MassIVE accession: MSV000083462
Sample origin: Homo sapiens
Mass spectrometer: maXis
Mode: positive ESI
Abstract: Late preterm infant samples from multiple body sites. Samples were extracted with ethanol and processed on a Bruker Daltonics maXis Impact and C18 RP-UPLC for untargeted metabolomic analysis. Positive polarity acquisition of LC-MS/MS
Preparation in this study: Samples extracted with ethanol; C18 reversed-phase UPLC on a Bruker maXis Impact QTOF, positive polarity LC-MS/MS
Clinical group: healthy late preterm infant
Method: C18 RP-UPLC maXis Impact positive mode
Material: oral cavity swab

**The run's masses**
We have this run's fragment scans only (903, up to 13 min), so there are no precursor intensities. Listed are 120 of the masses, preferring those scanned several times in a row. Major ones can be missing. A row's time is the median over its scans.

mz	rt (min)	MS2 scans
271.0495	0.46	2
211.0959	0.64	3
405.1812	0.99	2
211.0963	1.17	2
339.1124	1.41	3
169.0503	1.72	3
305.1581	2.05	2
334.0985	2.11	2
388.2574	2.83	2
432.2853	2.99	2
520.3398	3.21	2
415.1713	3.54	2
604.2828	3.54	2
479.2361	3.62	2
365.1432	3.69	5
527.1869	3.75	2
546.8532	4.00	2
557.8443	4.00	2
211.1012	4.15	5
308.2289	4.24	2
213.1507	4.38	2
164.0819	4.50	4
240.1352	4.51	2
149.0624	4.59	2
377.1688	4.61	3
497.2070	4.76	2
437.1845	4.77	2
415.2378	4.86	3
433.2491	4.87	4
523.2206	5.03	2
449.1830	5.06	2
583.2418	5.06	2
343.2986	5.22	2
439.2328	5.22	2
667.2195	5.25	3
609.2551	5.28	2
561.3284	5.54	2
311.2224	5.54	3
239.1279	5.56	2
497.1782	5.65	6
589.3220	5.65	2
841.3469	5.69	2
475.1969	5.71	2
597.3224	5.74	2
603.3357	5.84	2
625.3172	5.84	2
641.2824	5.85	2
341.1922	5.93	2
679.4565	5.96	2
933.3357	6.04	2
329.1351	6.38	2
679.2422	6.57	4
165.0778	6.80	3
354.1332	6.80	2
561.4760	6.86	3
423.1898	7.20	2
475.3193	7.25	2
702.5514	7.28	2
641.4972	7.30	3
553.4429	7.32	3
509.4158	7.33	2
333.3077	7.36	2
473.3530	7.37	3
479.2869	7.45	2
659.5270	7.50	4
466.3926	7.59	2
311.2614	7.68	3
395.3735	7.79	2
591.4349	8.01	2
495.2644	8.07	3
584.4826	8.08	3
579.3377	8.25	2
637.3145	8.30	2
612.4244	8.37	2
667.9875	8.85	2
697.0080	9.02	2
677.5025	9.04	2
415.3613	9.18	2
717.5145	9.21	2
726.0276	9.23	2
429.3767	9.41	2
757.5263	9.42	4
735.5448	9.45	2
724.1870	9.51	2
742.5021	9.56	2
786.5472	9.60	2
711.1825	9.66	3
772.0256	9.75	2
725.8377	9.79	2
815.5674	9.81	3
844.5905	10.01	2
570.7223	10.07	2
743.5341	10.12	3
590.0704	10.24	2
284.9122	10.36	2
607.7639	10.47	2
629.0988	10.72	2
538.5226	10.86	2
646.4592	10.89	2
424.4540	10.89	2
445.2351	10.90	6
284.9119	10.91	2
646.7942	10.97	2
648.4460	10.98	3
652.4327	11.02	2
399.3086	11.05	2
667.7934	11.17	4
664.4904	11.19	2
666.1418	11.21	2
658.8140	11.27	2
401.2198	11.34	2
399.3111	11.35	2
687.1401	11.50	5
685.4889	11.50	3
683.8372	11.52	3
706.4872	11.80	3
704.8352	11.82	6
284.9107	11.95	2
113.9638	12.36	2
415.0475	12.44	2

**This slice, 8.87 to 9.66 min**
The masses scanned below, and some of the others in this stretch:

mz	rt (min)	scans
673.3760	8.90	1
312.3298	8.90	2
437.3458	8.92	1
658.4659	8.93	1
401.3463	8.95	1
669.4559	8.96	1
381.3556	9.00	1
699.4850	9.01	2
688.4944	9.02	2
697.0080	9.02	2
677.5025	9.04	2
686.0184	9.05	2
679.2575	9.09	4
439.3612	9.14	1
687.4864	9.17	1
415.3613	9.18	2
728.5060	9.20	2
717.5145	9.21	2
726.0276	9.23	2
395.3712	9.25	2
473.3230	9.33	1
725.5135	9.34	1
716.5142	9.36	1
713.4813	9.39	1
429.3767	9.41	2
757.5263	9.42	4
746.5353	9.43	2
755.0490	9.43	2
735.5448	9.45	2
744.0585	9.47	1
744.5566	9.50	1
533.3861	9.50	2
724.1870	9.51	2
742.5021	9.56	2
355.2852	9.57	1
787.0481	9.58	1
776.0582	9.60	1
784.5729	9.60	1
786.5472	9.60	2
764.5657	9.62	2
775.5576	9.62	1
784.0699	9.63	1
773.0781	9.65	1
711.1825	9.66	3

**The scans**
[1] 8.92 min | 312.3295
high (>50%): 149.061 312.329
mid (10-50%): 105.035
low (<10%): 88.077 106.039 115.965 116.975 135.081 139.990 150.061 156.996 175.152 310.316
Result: Composition C20H42NO+; not identified further. A better scan would help confirm this.

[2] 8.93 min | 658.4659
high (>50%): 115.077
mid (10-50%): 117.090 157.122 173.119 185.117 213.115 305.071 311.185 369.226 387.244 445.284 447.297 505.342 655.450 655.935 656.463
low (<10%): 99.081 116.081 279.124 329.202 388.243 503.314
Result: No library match. Ranked ion formulas (unconfirmed): C39H64NO7+ 0.21.

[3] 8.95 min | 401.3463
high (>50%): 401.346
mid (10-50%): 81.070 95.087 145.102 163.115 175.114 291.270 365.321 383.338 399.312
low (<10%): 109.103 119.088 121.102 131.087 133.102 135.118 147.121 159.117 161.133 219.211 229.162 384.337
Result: C27H45O2+; most likely C27H44O2 as [M+H]+. No structure assigned. A better scan would help confirm this.
Candidates for C27H44O2 [M+H]+, with the chance of each:
  7-Oxocholesterol, CC(C)CCCC(C)C1CCC2C3C(=O)C=C4CC(O)CCC4(C)C3CCC12C, p=0.34
  alfacalcidol, C=C1C(=CC=C2CCCC3(C)C2CCC3C(C)CCCC(C)C)CC(O)CC1O, p=0.06
  CC(C)CCCC(C)C1CC(O)C2C3CC=C4CC(=O)CCC4(C)C3CCC12C, p=0.06
  CC(C)CCCC(C)C1CCC2C3C(=O)C=C4CCCC(O)C4(C)C3CCC12C, p=0.05
  not listed, p=0.49
Peaks:
  81.070 = C6H9+
  95.087 = C7H11+
  109.103 = C8H13+
  119.088 = C9H11+
  121.102 = C9H13+
  131.087 = C10H11+
  133.102 = C10H13+
  135.118 = C10H15+
  145.102 = C11H13+
  159.117 = C12H15+
  161.133 = C12H17+
  175.114 = C12H15O+
  219.211 = C16H27+
  229.162 = C16H21O+
  291.270 = C20H35O+
  365.321 = C27H41+ loss of 2 H2O
  401.346 = precursor

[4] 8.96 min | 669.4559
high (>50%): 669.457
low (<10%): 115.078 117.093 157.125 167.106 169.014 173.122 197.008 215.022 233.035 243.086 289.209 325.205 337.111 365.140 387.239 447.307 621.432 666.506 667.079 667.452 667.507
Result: Tentative composition C35H67NaO8P+. This ion alone may not settle the call.

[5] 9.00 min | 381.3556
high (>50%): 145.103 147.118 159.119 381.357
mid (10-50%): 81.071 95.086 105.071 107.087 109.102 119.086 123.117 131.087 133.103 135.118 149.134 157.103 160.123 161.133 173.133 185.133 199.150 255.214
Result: C28H45+; most likely C28H48O2 as [M+H-2H2O]+. No structure assigned.
Peaks:
  81.071 = C6H9+
  95.086 = C7H11+
  105.071 = C8H9+
  107.087 = C8H11+
  109.102 = C8H13+
  119.086 = C9H11+
  123.117 = C9H15+
  131.087 = C10H11+
  133.103 = C10H13+
  135.118 = C10H15+
  145.103 = C11H13+
  147.118 = C11H15+
  149.134 = C11H17+
  157.103 = C12H13+
  159.119 = C12H15+
  161.133 = C12H17+
  173.133 = C13H17+
  185.133 = C14H17+
  199.150 = C15H19+
  255.214 = C19H27+
  381.357 = precursor

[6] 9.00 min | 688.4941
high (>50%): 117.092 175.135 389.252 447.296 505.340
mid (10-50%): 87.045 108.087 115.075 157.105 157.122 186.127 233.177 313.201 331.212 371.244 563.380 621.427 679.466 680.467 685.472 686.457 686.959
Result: Tentative composition C37H70NO10+.
Peaks:
  87.045 = C4H7O2+
  115.075 = C6H11O2+
  117.092 = C6H13O2+
  157.122 = C9H17O2+
  175.135 = C9H19O3+
  233.177 = C12H25O4+
  313.201 = C17H29O5+
  331.212 = C17H31O6+
  371.244 = C20H35O6+
  389.252 = C20H37O7+
  447.296 = C23H43O8+
  505.340 = C26H49O9+
  563.380 = C29H55O10+

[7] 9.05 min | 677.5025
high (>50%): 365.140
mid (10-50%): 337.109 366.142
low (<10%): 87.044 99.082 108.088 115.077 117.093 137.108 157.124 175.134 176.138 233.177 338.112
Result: Tentative composition C37H70N2NaO7+. A better scan would help confirm this.

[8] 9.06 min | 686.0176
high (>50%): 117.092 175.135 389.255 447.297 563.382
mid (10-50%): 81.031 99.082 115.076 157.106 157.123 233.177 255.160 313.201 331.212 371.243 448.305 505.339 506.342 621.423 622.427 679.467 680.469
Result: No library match. Formula: undetermined.

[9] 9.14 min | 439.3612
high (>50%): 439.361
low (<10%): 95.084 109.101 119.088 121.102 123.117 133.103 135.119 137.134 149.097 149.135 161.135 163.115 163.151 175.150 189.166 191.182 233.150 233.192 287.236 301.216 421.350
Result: Tentative composition C30H47O2+.
Peaks:
  109.101 = C8H13+
  119.088 = C9H11+
  121.102 = C9H13+
  123.117 = C9H15+
  133.103 = C10H13+
  135.119 = C10H15+
  137.134 = C10H17+
  149.097 = C10H13O+
  149.135 = C11H17+
  161.135 = C12H17+
  163.151 = C12H19+
  175.150 = C13H19+
  189.166 = C14H21+
  191.182 = C14H23+
  233.192 = C16H25O+
  287.236 = C20H31O+
  301.216 = C20H29O2+
  421.350 = C30H45O+ loss of H2O
  439.361 = precursor

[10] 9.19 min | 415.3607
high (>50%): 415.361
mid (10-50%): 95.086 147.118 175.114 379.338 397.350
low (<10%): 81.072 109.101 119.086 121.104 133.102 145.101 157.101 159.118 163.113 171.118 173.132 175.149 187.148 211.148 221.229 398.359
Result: C28H47O2+; most likely C28H46O2 as [M+H]+. No structure assigned.
Candidates for C28H46O2 [M+H]+, with the chance of each:
  CC(C)C(C)CCC(C)C1CCC2C3C(C=O)=C4CC(O)CCC4(C)C3CCC12C, p=0.14
  7-Ketocampesterol, CC(C)C(C)CCC(C)C1CCC2C3C(=O)C=C4CC(O)CCC4(C)C3CCC12C, p=0.08
  CC(CCCC(C)(C)C)C1CCC2C3C(=O)C=C4CC(O)CCC4(C)C3CCC12C, p=0.05
  CCC(CCCC1CCC2C3C(=O)C=C4CC(O)CCC4(C)C3CCC12C)C(C)C, p=0.05
  not listed, p=0.68
Peaks:
  81.072 = C6H9+
  95.086 = C7H11+
  109.101 = C8H13+
  119.086 = C9H11+
  133.102 = C10H13+
  145.101 = C11H13+
  147.118 = C11H15+
  157.101 = C12H13+
  159.118 = C12H15+
  163.113 = C11H15O+
  171.118 = C13H15+
  173.132 = C13H17+
  175.114 = C12H15O+
  175.149 = C13H19+
  187.148 = C14H19+
  211.148 = C16H19+
  221.229 = C16H29+
  379.338 = C28H43+ loss of 2 H2O
  397.350 = C28H45O+ loss of H2O
  415.361 = precursor

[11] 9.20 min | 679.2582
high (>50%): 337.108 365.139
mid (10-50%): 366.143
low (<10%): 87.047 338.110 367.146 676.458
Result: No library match. Ranked ion formulas (unconfirmed): C33H43O15+ 0.38.

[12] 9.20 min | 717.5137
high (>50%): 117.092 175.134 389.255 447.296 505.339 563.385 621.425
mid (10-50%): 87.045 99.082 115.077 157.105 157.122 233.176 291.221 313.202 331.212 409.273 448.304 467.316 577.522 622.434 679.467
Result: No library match. Formula: undetermined. Low-mass fragments fit 87.045 C4H7O2+.

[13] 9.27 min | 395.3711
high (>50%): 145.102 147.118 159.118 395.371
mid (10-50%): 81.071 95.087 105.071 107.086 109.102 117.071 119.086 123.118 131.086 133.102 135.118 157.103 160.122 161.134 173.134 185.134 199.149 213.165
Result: C29H47+; most likely C29H50O2 as [M+H-2H2O]+. No structure assigned. Likely class: Steroids and steroid derivatives.
Peaks:
  81.071 = C6H9+
  95.087 = C7H11+
  105.071 = C8H9+
  107.086 = C8H11+
  109.102 = C8H13+
  117.071 = C9H9+
  119.086 = C9H11+
  123.118 = C9H15+
  131.086 = C10H11+
  133.102 = C10H13+
  135.118 = C10H15+
  145.102 = C11H13+
  147.118 = C11H15+
  157.103 = C12H13+
  159.118 = C12H15+
  161.134 = C12H17+
  173.134 = C13H17+
  185.134 = C14H17+
  199.149 = C15H19+
  213.165 = C16H21+
  395.371 = precursor

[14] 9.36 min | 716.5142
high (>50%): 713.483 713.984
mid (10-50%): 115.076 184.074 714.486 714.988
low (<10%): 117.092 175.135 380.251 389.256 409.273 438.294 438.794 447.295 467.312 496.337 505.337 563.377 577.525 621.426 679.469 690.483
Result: Tentative composition C39H75NO8P+. A better scan would help confirm this. Much of the strong signal is not assigned to this ion.

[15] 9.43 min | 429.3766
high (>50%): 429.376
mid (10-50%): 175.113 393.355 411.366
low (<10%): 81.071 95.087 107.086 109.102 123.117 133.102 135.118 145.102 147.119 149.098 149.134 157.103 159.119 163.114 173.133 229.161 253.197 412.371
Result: [M+H]+ of C29H48O2; a weak lead is CCC(CCC(C)C1CCC2C3C(=O)C=C4CC(O)CCC4(C)C3CCC12C)C(C)C or something close to it. Likely class: Steroids and steroid derivatives.
Candidates for C29H48O2 [M+H]+, with the chance of each:
  CCC(CCC(C)C1CCC2C3C(=O)C=C4CC(O)CCC4(C)C3CCC12C)C(C)C, p=0.35
  CCC(CCC(C)C1CCC2C3C(C=O)=C4CC(O)CCC4(C)C3CCC12C)C(C)C, p=0.07
  Stigmastane-3,6-dione, CCC(CCC(C)C1CCC2C3CC(=O)C4CC(=O)CCC4(C)C3CCC12C)C(C)C, p=0.05
  not listed, p=0.53
Peaks:
  81.071 = C6H9+
  95.087 = C7H11+
  107.086 = C8H11+
  109.102 = C8H13+
  123.117 = C9H15+
  133.102 = C10H13+
  135.118 = C10H15+
  145.102 = C11H13+
  147.119 = C11H15+
  149.098 = C10H13O+
  149.134 = C11H17+
  157.103 = C12H13+
  159.119 = C12H15+
  163.114 = C11H15O+
  173.133 = C13H17+
  175.113 = C12H15O+
  229.161 = C16H21O+
  393.355 = C29H45+ loss of 2 H2O
  411.366 = C29H47O+ loss of H2O
  429.376 = precursor

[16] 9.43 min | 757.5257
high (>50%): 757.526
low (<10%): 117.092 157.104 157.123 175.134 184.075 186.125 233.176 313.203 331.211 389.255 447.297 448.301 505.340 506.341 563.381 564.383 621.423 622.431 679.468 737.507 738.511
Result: Tentative composition C42H75N2NaO6P+. This ion alone may not settle the call.
Peaks:
  117.092 = C6H13O2+
  157.123 = C9H17O2+
  175.134 = C9H19O3+
  186.125 = C11H17NNa+
  757.526 = precursor

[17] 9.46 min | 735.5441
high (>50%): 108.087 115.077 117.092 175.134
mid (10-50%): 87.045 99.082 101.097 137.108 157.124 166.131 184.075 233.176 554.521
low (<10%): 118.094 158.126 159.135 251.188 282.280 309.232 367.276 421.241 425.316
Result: Tentative composition C42H76N2O6P+. A better scan would help confirm this.
Peaks:
  87.045 = C4H7O2+
  99.082 = C6H11O+
  101.097 = C6H13O+
  115.077 = C6H11O2+
  117.092 = C6H13O2+
  157.124 = C9H17O2+
  175.134 = C9H19O3+
  282.280 = C18H36NO+

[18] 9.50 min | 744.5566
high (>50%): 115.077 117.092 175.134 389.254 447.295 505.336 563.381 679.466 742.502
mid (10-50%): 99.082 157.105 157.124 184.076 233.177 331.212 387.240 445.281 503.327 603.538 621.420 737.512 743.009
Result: Tentative composition C41H79NO8P+. A better scan would help confirm this.

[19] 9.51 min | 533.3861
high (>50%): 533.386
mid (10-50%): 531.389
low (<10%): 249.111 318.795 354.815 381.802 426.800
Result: Tentative composition C30H54NaO6+. This ion alone may not settle the call.

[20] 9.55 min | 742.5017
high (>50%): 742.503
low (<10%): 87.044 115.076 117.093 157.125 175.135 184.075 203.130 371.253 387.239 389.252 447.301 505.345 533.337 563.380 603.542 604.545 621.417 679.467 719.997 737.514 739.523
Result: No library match. Ranked ion formulas (unconfirmed): C40H73NO9P+ 0.32. Low-mass fragments fit 87.044 C4H7O2+.

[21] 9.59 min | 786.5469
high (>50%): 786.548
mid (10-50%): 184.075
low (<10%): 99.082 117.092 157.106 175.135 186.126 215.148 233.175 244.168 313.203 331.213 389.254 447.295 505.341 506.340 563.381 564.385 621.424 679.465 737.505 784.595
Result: Tentative composition C44H78NNaO7P+. This ion alone may not settle the call.
Peaks:
  99.082 = C6H11O+
  117.092 = C6H13O2+
  175.135 = C9H19O3+
  186.126 = C11H17NNa+
  233.175 = C12H25O4+
  621.424 = C34H63NaO6P+
  786.548 = precursor

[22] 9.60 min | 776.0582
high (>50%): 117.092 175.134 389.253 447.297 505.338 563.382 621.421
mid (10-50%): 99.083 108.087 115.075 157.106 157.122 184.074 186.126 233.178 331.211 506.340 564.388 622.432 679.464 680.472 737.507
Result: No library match. Formula: undetermined. Low-mass fragments fit 99.083 C6H11O+.

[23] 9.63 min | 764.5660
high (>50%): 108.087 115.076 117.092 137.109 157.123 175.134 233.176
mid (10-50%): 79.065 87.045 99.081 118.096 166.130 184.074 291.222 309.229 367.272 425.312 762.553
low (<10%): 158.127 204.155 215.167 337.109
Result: A weak lead: PC O-36:6, C44H78NO7P, [M+H]+. A better scan would help confirm this.
Peaks:
  87.045 = C4H7O2+
  99.081 = C6H11O+
  115.076 = C6H11O2+
  117.092 = C6H13O2+
  157.123 = C9H17O2+
  175.134 = C9H19O3+
  184.074 = C5H15NO4P+
  215.167 = C12H23O3+
  233.176 = C12H25O4+
  425.312 = C28H41O3+

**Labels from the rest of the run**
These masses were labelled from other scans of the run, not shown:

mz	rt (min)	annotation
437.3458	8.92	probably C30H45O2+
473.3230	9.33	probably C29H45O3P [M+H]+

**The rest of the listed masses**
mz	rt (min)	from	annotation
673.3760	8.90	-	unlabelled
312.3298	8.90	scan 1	probably C20H42NO+
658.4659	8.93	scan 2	unlabelled
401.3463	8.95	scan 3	probably C27H44O2 [M+H]+
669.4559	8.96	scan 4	tentatively C35H67NaO8P+
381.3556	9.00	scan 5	probably C28H48O2 [M+H-2H2O]+
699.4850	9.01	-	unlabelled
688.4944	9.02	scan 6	tentatively C37H70NO10+
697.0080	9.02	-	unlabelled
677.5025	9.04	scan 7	tentatively C37H70N2NaO7+
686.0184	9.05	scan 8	unlabelled
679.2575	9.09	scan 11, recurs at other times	unlabelled (perhaps background, or a peak's tail)
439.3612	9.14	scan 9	tentatively C30H47O2+
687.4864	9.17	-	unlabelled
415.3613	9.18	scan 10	probably C28H46O2 [M+H]+
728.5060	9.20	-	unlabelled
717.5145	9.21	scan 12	unlabelled
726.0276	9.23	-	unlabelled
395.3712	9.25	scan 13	probably C29H50O2 [M+H-2H2O]+
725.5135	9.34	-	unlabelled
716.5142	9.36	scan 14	tentatively C39H75NO8P+ (the spectrum may be mixed)
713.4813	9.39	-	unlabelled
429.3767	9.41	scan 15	tentatively CCC(CCC(C)C1CCC2C3C(=O)C=C4CC(O)CCC4(C)C3CCC12C)C(C)C or an isomer, C29H48O2 [M+H]+
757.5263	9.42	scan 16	tentatively C42H75N2NaO6P+
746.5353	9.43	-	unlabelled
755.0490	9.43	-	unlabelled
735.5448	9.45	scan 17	tentatively C42H76N2O6P+
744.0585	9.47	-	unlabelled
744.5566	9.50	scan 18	tentatively C41H79NO8P+
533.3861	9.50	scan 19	tentatively C30H54NaO6+
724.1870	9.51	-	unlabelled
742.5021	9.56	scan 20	unlabelled
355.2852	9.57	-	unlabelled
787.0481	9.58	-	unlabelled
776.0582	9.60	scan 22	unlabelled
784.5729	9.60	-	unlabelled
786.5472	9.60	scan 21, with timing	probably [M+Na]+ of the molecule that gives 764.5657 (tentatively PC O-36:6)
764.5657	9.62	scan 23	tentatively PC O-36:6, C44H78NO7P [M+H]+
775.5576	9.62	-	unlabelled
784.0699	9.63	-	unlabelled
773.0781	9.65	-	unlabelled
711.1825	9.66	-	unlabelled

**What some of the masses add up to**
- At 9.62 min, 2 masses probably come from one molecule, tentatively PC O-36:6 (C44H78NO7P): 764.5657 [M+H]+ and 786.5472 [M+Na]+.